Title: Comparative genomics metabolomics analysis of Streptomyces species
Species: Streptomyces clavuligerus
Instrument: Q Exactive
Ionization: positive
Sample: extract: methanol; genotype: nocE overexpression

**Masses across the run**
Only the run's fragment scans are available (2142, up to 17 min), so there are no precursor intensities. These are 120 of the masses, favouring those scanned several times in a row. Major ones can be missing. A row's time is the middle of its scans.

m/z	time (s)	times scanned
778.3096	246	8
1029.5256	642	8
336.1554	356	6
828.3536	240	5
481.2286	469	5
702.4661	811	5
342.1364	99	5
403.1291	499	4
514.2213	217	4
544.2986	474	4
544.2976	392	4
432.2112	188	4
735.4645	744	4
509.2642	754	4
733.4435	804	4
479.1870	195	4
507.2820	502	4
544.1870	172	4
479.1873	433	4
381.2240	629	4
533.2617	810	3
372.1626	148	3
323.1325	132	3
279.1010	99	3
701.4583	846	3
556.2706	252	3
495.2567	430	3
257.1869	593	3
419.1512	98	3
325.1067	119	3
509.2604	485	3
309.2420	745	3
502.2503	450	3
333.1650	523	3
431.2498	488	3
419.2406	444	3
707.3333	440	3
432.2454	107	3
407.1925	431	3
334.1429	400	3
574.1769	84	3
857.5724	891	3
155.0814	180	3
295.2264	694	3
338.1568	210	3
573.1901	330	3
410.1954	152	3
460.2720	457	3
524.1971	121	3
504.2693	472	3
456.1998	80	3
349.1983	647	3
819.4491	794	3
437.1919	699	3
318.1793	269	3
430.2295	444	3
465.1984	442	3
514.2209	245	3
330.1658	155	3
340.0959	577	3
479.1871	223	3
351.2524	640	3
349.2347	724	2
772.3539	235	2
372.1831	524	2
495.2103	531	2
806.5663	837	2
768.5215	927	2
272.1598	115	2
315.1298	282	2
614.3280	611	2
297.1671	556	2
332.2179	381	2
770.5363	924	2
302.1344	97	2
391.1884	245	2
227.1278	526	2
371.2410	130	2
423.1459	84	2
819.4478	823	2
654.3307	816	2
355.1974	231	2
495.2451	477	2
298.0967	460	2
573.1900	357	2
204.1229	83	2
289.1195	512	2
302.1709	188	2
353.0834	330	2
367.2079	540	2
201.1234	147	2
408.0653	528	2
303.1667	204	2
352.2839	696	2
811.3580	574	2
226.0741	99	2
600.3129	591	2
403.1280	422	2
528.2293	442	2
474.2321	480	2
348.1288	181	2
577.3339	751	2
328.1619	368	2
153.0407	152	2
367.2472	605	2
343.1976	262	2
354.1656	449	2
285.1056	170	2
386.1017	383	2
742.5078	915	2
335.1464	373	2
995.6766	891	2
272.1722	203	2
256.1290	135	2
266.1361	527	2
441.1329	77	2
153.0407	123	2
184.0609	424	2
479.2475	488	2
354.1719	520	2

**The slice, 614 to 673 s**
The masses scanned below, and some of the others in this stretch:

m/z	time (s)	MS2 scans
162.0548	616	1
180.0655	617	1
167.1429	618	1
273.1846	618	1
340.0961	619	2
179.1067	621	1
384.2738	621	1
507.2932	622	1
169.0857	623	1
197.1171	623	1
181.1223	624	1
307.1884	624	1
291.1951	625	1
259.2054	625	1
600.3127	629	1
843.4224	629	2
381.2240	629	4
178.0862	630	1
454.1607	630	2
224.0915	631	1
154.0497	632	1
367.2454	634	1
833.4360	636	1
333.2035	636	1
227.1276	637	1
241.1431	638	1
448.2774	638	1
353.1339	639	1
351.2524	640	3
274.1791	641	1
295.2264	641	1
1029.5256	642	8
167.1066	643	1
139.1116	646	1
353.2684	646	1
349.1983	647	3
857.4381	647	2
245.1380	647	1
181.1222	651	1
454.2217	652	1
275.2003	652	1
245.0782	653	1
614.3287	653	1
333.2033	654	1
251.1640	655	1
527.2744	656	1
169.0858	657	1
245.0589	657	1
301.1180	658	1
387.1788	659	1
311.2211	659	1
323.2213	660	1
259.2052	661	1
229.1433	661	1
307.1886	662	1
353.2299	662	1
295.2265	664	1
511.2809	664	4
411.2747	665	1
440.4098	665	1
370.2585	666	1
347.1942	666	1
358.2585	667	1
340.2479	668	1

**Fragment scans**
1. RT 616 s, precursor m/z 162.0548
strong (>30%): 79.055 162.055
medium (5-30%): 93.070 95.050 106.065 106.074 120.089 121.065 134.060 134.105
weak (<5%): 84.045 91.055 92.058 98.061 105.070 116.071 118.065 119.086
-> Composition C9H8NO2+; not identified further. Confidence 1.00.
Peak formulas, by exact mass: 162.055 = C9H8NO2+ precursor; 134.060 = C8H8NO+; 118.065 = C8H8N+; 106.065 = C7H8N+; 95.050 = C6H7O+; 91.055 = C7H7+; 79.055 = C6H7+

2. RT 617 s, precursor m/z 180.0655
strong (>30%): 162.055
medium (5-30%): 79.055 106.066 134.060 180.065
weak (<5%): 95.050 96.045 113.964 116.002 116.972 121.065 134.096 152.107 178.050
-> Ion C9H10NO3+, likely [M+H]+ of C9H9NO3; structure open. Confidence 0.87.
Peak formulas, by exact mass: 180.065 = C9H10NO3+ precursor; 162.055 = C9H8NO2+; 134.060 = C8H8NO+; 106.066 = C7H8N+; 79.055 = C6H7+

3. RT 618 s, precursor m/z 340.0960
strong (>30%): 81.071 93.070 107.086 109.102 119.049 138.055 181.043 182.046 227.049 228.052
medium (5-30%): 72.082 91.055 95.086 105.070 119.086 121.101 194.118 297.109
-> Fragments with one fitting formula: 138.055 C7H8NO2+, 121.101 C9H13+, 119.086 C9H11+, 109.102 C8H13+, 107.086 C8H11+, 105.070 C8H9+, 95.086 C7H11+, 93.070 C7H9+, 91.055 C7H7+. Commonly read as 91.055 (benzyl or tropylium), though other structures fit.

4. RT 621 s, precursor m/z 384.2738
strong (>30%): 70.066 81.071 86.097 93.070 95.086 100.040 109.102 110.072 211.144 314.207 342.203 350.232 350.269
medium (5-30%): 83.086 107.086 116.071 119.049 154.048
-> Ion formula probably C21H38NO5+. Confidence 0.89.
Peak formulas, by exact mass: 119.049 = C8H7O+; 109.102 = C8H13+; 107.086 = C8H11+; 95.086 = C7H11+; 93.070 = C7H9+; 83.086 = C6H11+; 81.071 = C6H9+

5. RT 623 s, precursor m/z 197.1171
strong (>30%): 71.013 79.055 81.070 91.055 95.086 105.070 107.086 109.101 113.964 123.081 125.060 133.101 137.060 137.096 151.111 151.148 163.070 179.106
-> Composition C11H17O3+; not identified further. Confidence 1.00.
Peak formulas, by exact mass: 179.106 = C11H15O2+; 151.111 = C10H15O+; 137.096 = C9H13O+; 137.060 = C8H9O2+; 133.101 = C10H13+; 125.060 = C7H9O2+; 123.081 = C8H11O+; 109.101 = C8H13+; 107.086 = C8H11+; 105.070 = C8H9+; 95.086 = C7H11+; 91.055 = C7H7+; 81.070 = C6H9+; 79.055 = C6H7+; 71.013 = C3H3O2+

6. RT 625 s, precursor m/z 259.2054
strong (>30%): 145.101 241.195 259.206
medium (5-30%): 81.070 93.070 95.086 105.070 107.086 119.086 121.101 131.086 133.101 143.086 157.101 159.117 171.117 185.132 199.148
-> Composition C18H27O+; not identified further. Confidence 1.00.
Peak formulas, by exact mass: 259.206 = C18H27O+ precursor; 241.195 = C18H25+; 199.148 = C15H19+; 185.132 = C14H17+; 171.117 = C13H15+; 159.117 = C12H15+; 157.101 = C12H13+; 145.101 = C11H13+; 143.086 = C11H11+; 133.101 = C10H13+; 131.086 = C10H11+; 121.101 = C9H13+; 119.086 = C9H11+; 107.086 = C8H11+; 105.070 = C8H9+; 95.086 = C7H11+; 93.070 = C7H9+; 81.070 = C6H9+

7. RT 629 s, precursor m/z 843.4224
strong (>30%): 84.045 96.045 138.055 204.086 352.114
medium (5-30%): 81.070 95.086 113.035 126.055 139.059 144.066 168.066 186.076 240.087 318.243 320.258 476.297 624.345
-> Fragments with one fitting formula: 168.066 C8H10NO3+, 144.066 C6H10NO3+, 138.055 C7H8NO2+, 126.055 C6H8NO2+, 113.035 C4H5N2O2+, 96.045 C5H6NO+, 95.086 C7H11+, 84.045 C4H6NO+, 81.070 C6H9+. Commonly read as 84.045 (glutamate or glutamine fragment), though other structures fit.

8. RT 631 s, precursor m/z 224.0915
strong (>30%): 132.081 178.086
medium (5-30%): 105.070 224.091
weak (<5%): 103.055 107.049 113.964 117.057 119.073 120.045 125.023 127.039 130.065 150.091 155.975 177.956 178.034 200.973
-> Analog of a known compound (CC(C)CC(NC(Cc1ccccc1)C(=O)O)C(=O)O); mass difference -56.0626, -C4H8. That gives C11H13NO4 ([M+H]+). The link is tentative.
Peak formulas, by exact mass: 224.091 = C11H14NO4+ precursor; 178.086 = C10H12NO2+; 150.091 = C9H12NO+; 132.081 = C9H10N+; 105.070 = C8H9+; 103.055 = C8H7+

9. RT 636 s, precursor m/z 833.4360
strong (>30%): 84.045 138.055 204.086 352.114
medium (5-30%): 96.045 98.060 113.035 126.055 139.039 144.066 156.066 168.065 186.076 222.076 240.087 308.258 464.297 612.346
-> Fragments with one fitting formula: 168.065 C8H10NO3+, 156.066 C7H10NO3+, 144.066 C6H10NO3+, 139.039 C7H7O3+, 138.055 C7H8NO2+, 126.055 C6H8NO2+, 113.035 C4H5N2O2+, 98.060 C5H8NO+, 96.045 C5H6NO+, 84.045 C4H6NO+. Commonly read as 84.045 (glutamate or glutamine fragment), though other structures fit.

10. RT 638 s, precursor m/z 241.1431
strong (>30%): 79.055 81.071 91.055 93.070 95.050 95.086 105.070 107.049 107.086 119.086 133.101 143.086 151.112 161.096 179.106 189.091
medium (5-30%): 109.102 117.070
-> Mass differences fit C5H8O4 to 109.102, C6H10O4 to 95.086. Fragments with one fitting formula: 151.112 C10H15O+, 133.101 C10H13+, 119.086 C9H11+, 109.102 C8H13+, 107.086 C8H11+, 107.049 C7H7O+, 105.070 C8H9+, 95.086 C7H11+, 95.050 C6H7O+, 93.070 C7H9+, 91.055 C7H7+, 81.071 C6H9+, 79.055 C6H7+. Commonly read as 91.055 (benzyl or tropylium), though other structures fit.

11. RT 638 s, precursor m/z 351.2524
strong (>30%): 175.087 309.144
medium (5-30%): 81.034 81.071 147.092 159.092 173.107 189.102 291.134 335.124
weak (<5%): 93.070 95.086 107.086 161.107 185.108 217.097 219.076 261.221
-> Composition C21H35O4+; not identified further. A better scan would help confirm this. Some main peaks are unassigned, so the spectrum may be mixed.

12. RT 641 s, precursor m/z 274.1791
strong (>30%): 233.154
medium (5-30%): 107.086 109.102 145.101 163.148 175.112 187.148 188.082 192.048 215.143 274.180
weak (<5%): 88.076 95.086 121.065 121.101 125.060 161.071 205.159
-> Ion formula probably C17H24NO2+. Confidence 0.63.
Peak formulas, by exact mass: 274.180 = C17H24NO2+ precursor; 233.154 = C15H21O2+; 215.143 = C15H19O+; 205.159 = C14H21O+; 187.148 = C14H19+; 175.112 = C12H15O+; 163.148 = C12H19+; 145.101 = C11H13+; 125.060 = C7H9O2+; 109.102 = C8H13+; 107.086 = C8H11+

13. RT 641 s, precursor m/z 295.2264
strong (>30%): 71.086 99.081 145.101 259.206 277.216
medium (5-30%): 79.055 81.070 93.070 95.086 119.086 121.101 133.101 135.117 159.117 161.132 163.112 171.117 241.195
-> Composition C18H31O3+; not identified further. Confidence 1.00.
Peak formulas, by exact mass: 277.216 = C18H29O2+; 259.206 = C18H27O+; 241.195 = C18H25+; 163.112 = C11H15O+; 161.132 = C12H17+; 159.117 = C12H15+; 145.101 = C11H13+; 135.117 = C10H15+; 133.101 = C10H13+; 121.101 = C9H13+; 119.086 = C9H11+; 99.081 = C6H11O+; 95.086 = C7H11+; 93.070 = C7H9+; 81.070 = C6H9+; 79.055 = C6H7+; 71.086 = C5H11+

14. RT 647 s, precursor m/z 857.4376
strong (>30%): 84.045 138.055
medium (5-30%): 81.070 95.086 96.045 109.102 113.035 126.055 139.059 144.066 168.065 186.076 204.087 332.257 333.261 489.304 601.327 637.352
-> Ion C40H65N4O16+, likely [M+H]+ of C40H64N4O16; structure open. Confidence 0.77.
Peak formulas, by exact mass: 637.352 = C24H53N4O15+; 601.327 = C33H47NO9+•; 489.304 = C20H45N2O11+; 204.087 = C8H14NO5+; 186.076 = C8H12NO4+; 168.065 = C8H10NO3+; 144.066 = C6H10NO3+; 138.055 = C7H8NO2+; 126.055 = C6H8NO2+; 113.035 = C4H5N2O2+; 109.102 = C8H13+; 96.045 = C5H6NO+; 95.086 = C7H11+; 84.045 = C4H6NO+; 81.070 = C6H9+

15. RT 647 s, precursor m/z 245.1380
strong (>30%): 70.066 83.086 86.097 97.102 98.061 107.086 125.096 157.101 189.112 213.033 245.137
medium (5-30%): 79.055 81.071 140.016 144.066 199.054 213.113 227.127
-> Mass differences fit CH4O to 213.113, C6H10O5 to 83.086. Fragments with one fitting formula: 125.096 C8H13O+, 107.086 C8H11+, 98.061 C5H8NO+, 97.102 C7H13+, 86.097 C5H12N+, 83.086 C6H11+, 81.071 C6H9+, 79.055 C6H7+, 70.066 C4H8N+. Commonly read as 86.097 (leucine or isoleucine immonium), 70.066 (proline immonium), though other structures fit.

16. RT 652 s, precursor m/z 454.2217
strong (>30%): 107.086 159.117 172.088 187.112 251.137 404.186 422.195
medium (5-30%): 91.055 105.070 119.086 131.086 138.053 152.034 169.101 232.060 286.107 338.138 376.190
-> Composition C26H32NO6+; not identified further. Confidence 0.94.
Peak formulas, by exact mass: 404.186 = C25H26NO4+; 376.190 = C24H26NO3+; 338.138 = C20H20NO4+; 286.107 = C16H16NO4+; 232.060 = C12H10NO4+; 187.112 = C13H15O+; 172.088 = C12H12O+•; 169.101 = C13H13+; 159.117 = C12H15+; 152.034 = C7H6NO3+; 131.086 = C10H11+; 119.086 = C9H11+; 107.086 = C8H11+; 105.070 = C8H9+; 91.055 = C7H7+

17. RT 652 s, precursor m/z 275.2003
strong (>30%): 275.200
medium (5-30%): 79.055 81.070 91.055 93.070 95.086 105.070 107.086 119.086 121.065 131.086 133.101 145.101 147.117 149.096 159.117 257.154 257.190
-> Composition C18H27O2+; not identified further. Confidence 1.00. Class: Fatty Acyls.
Peak formulas, by exact mass: 275.200 = C18H27O2+ precursor; 257.190 = C18H25O+; 159.117 = C12H15+; 149.096 = C10H13O+; 147.117 = C11H15+; 145.101 = C11H13+; 133.101 = C10H13+; 131.086 = C10H11+; 121.065 = C8H9O+; 119.086 = C9H11+; 107.086 = C8H11+; 105.070 = C8H9+; 95.086 = C7H11+; 93.070 = C7H9+; 91.055 = C7H7+; 81.070 = C6H9+; 79.055 = C6H7+

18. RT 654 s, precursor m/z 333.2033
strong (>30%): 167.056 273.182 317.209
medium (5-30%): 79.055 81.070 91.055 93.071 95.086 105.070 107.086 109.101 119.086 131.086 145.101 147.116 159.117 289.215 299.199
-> Ion formula probably C18H30NaO4+. Confidence 0.68.
Peak formulas, by exact mass: 289.215 = C17H30NaO2+; 273.182 = C16H26NaO2+; 159.117 = C12H15+; 147.116 = C11H15+; 145.101 = C11H13+; 131.086 = C10H11+; 119.086 = C9H11+; 109.101 = C8H13+; 107.086 = C8H11+; 105.070 = C8H9+; 95.086 = C7H11+; 93.071 = C7H9+; 91.055 = C7H7+; 81.070 = C6H9+; 79.055 = C6H7+

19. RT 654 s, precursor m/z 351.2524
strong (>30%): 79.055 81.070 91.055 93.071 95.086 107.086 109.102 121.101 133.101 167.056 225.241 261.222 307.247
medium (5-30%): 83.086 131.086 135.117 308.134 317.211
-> Fragments with one fitting formula: 135.117 C10H15+, 133.101 C10H13+, 131.086 C10H11+, 121.101 C9H13+, 109.102 C8H13+, 107.086 C8H11+, 95.086 C7H11+, 93.071 C7H9+, 91.055 C7H7+, 81.070 C6H9+, 79.055 C6H7+. Commonly read as 91.055 (benzyl or tropylium), though other structures fit.

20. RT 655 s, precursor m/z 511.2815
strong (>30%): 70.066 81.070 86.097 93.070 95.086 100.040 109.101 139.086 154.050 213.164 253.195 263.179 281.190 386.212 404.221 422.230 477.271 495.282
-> Ion C29H39N2O6+, likely [M+H]+ of C29H38N2O6; structure open. Confidence 0.78.
Peak formulas, by exact mass: 404.221 = C23H32O6+•; 386.212 = C26H28NO2+; 281.190 = C20H25O+; 263.179 = C20H23+; 253.195 = C19H25+; 213.164 = C16H21+; 154.050 = C7H8NO3+; 139.086 = C7H11N2O+; 109.101 = C8H13+; 100.040 = C4H6NO2+; 95.086 = C7H11+; 93.070 = C7H9+; 86.097 = C5H12N+; 81.070 = C6H9+; 70.066 = C4H8N+

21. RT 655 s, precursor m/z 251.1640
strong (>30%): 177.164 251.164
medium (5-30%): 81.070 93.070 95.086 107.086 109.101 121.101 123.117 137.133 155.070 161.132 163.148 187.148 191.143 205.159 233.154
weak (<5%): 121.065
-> Ion C15H23O3+, likely [M+H]+ of C15H22O3; structure open. Confidence 0.96.
Peak formulas, by exact mass: 251.164 = C15H23O3+ precursor; 233.154 = C15H21O2+; 205.159 = C14H21O+; 191.143 = C13H19O+; 187.148 = C14H19+; 177.164 = C13H21+; 163.148 = C12H19+; 161.132 = C12H17+; 155.070 = C8H11O3+; 137.133 = C10H17+; 123.117 = C9H15+; 121.101 = C9H13+; 121.065 = C8H9O+; 109.101 = C8H13+; 107.086 = C8H11+; 95.086 = C7H11+; 93.070 = C7H9+; 81.070 = C6H9+

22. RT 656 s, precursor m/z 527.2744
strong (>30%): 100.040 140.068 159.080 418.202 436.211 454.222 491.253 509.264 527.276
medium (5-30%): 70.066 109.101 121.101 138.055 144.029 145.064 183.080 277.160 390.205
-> Ion C29H39N2O7+, likely [M+H]+ of C29H38N2O7; structure open. Confidence 0.84.
Peak formulas, by exact mass: 527.276 = C29H39N2O7+ precursor; 509.264 = C29H37N2O6+; 491.253 = C29H35N2O5+; 454.222 = C26H32NO6+; 436.211 = C26H30NO5+; 418.202 = C26H28NO4+; 390.205 = C22H30O6+•; 277.160 = C20H21O+; 183.080 = C13H11O+; 159.080 = C11H11O+; 145.064 = C10H9O+; 144.029 = C5H6NO4+; 138.055 = C7H8NO2+; 121.101 = C9H13+; 109.101 = C8H13+; 100.040 = C4H6NO2+; 70.066 = C4H8N+
Chance of each structure for C29H38N2O7 [M+H]+: 10-epi-hydroxymaltophilin, CCC1CC2CC3C4CC=CC(=O)NCCC(O)C5NC(=O)C(=C(O)C=CC4CC(=O)C3C2(O)C1C)C5=O (0.10); not listed (0.90)

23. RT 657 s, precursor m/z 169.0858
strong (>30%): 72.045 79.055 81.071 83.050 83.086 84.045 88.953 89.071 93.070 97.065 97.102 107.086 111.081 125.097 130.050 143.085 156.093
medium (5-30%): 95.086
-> Mass differences fit CO2 to 125.097, C2H2O3 to 95.086, C3H2O3 to 83.086. Fragments with one fitting formula: 125.097 C8H13O+, 111.081 C7H11O+, 107.086 C8H11+, 97.102 C7H13+, 97.065 C6H9O+, 93.070 C7H9+, 89.071 C3H9N2O+, 83.086 C6H11+, 81.071 C6H9+, 79.055 C6H7+.

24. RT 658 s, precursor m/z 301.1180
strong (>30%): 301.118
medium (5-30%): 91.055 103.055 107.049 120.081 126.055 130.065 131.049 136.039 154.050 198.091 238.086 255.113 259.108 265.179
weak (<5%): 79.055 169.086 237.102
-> Ion C16H17N2O4+, likely [M+H]+ of C16H16N2O4; structure open. Confidence 0.89. Class: Carboxylic acids and derivatives.
Peak formulas, by exact mass: 301.118 = C16H17N2O4+ precursor; 259.108 = C14H15N2O3+; 255.113 = C15H15N2O2+; 238.086 = C15H12NO2+; 237.102 = C15H13N2O+; 198.091 = C13H12NO+; 169.086 = C9H13O3+; 154.050 = C7H8NO3+; 136.039 = C7H6NO2+; 131.049 = C9H7O+; 130.065 = C9H8N+; 126.055 = C6H8NO2+; 120.081 = C8H10N+; 107.049 = C7H7O+; 103.055 = C8H7+; 91.055 = C7H7+; 79.055 = C6H7+

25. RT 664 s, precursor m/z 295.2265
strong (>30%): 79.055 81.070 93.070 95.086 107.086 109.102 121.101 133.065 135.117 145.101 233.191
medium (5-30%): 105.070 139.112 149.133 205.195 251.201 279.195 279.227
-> Composition C18H31O3+; not identified further. Confidence 1.00.
Peak formulas, by exact mass: 251.201 = C16H27O2+; 233.191 = C16H25O+; 205.195 = C15H25+; 149.133 = C11H17+; 145.101 = C11H13+; 139.112 = C9H15O+; 135.117 = C10H15+; 133.065 = C9H9O+; 121.101 = C9H13+; 109.102 = C8H13+; 107.086 = C8H11+; 105.070 = C8H9+; 95.086 = C7H11+; 93.070 = C7H9+; 81.070 = C6H9+; 79.055 = C6H7+

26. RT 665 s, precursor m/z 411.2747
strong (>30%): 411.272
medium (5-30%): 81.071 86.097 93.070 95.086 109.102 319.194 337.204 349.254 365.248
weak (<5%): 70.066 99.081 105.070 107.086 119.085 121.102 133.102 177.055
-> Fragments with one fitting formula: 133.102 C10H13+, 121.102 C9H13+, 119.085 C9H11+, 109.102 C8H13+, 107.086 C8H11+, 105.070 C8H9+, 99.081 C6H11O+, 95.086 C7H11+, 93.070 C7H9+, 81.071 C6H9+.

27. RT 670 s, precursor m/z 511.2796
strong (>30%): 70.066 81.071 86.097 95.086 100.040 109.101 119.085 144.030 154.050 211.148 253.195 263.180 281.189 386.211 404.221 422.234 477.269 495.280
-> Ion C29H39N2O6+, likely [M+H]+ of C29H38N2O6; structure open. Confidence 0.78.
Peak formulas, by exact mass: 422.234 = C26H32NO4+; 404.221 = C23H32O6+•; 386.211 = C26H28NO2+; 263.180 = C20H23+; 253.195 = C19H25+; 211.148 = C16H19+; 154.050 = C7H8NO3+; 144.030 = C5H6NO4+; 119.085 = C9H11+; 109.101 = C8H13+; 100.040 = C4H6NO2+; 95.086 = C7H11+; 86.097 = C5H12N+; 81.071 = C6H9+; 70.066 = C4H8N+

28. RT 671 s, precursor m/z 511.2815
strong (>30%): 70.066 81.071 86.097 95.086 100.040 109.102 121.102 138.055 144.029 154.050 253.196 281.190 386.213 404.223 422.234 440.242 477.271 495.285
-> Ion C29H39N2O6+, likely [M+H]+ of C29H38N2O6; structure open. Confidence 0.78.
Peak formulas, by exact mass: 422.234 = C26H32NO4+; 404.223 = C26H30NO3+; 386.213 = C26H28NO2+; 281.190 = C20H25O+; 253.196 = C19H25+; 154.050 = C7H8NO3+; 144.029 = C5H6NO4+; 138.055 = C7H8NO2+; 121.102 = C9H13+; 109.102 = C8H13+; 100.040 = C4H6NO2+; 95.086 = C7H11+; 86.097 = C5H12N+; 81.071 = C6H9+; 70.066 = C4H8N+

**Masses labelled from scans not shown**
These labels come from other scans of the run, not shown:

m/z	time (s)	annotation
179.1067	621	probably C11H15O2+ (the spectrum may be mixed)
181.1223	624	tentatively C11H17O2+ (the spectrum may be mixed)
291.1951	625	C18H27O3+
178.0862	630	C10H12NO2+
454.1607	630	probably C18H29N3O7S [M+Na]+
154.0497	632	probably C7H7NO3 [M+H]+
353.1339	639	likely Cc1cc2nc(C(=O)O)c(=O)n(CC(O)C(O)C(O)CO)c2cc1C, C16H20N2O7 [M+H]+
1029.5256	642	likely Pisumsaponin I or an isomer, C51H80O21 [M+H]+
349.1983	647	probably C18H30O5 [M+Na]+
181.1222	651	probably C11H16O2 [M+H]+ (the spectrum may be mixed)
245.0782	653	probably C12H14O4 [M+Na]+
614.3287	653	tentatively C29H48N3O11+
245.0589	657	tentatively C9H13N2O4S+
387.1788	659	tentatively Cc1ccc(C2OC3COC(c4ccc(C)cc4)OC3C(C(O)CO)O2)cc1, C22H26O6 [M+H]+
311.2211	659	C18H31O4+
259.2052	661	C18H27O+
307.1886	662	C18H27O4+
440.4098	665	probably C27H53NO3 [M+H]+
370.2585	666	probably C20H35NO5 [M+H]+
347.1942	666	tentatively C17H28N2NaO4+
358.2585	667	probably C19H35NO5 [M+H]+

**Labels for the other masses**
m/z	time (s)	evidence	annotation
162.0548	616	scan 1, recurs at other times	C9H8NO2+ (perhaps background, or a peak's tail)
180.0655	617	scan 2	probably C9H9NO3 [M+H]+
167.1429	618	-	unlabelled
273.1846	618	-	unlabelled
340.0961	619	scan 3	unlabelled
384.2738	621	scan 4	tentatively C21H38NO5+
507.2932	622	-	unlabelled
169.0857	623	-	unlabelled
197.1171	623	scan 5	C11H17O3+
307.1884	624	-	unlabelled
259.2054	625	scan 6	C18H27O+
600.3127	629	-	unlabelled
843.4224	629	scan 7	unlabelled
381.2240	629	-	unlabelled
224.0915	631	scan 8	probably C11H13NO4 [M+H]+
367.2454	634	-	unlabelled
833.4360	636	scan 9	unlabelled
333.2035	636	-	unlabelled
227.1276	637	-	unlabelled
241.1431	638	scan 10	unlabelled
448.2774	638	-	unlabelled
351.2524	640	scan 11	probably C21H35O4+ (the spectrum may be mixed)
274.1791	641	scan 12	tentatively C17H24NO2+
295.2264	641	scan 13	C18H31O3+
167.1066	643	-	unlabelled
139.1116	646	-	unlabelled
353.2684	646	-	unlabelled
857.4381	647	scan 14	probably C40H64N4O16 [M+H]+
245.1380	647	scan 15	unlabelled
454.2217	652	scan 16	C26H32NO6+
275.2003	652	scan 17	C18H27O2+
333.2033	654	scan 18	tentatively C18H30NaO4+
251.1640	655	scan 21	probably C15H22O3 [M+H]+
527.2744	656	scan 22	probably C29H38N2O7 [M+H]+
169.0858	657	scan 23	unlabelled
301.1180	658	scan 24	probably C16H16N2O4 [M+H]+
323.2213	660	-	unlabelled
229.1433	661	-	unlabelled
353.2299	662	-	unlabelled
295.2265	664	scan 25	C18H31O3+
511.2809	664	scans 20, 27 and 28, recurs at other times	probably C29H38N2O6 [M+H]+ (perhaps background, or a peak's tail)
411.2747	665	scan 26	unlabelled
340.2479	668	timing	probably [M+H-H2O]+ of the molecule that gives 358.2585 (C19H35NO5)

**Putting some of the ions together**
- At 667 s, 2 masses probably come from one molecule, C19H35NO5: 358.2585 [M+H]+ and 340.2479 [M+H-H2O]+.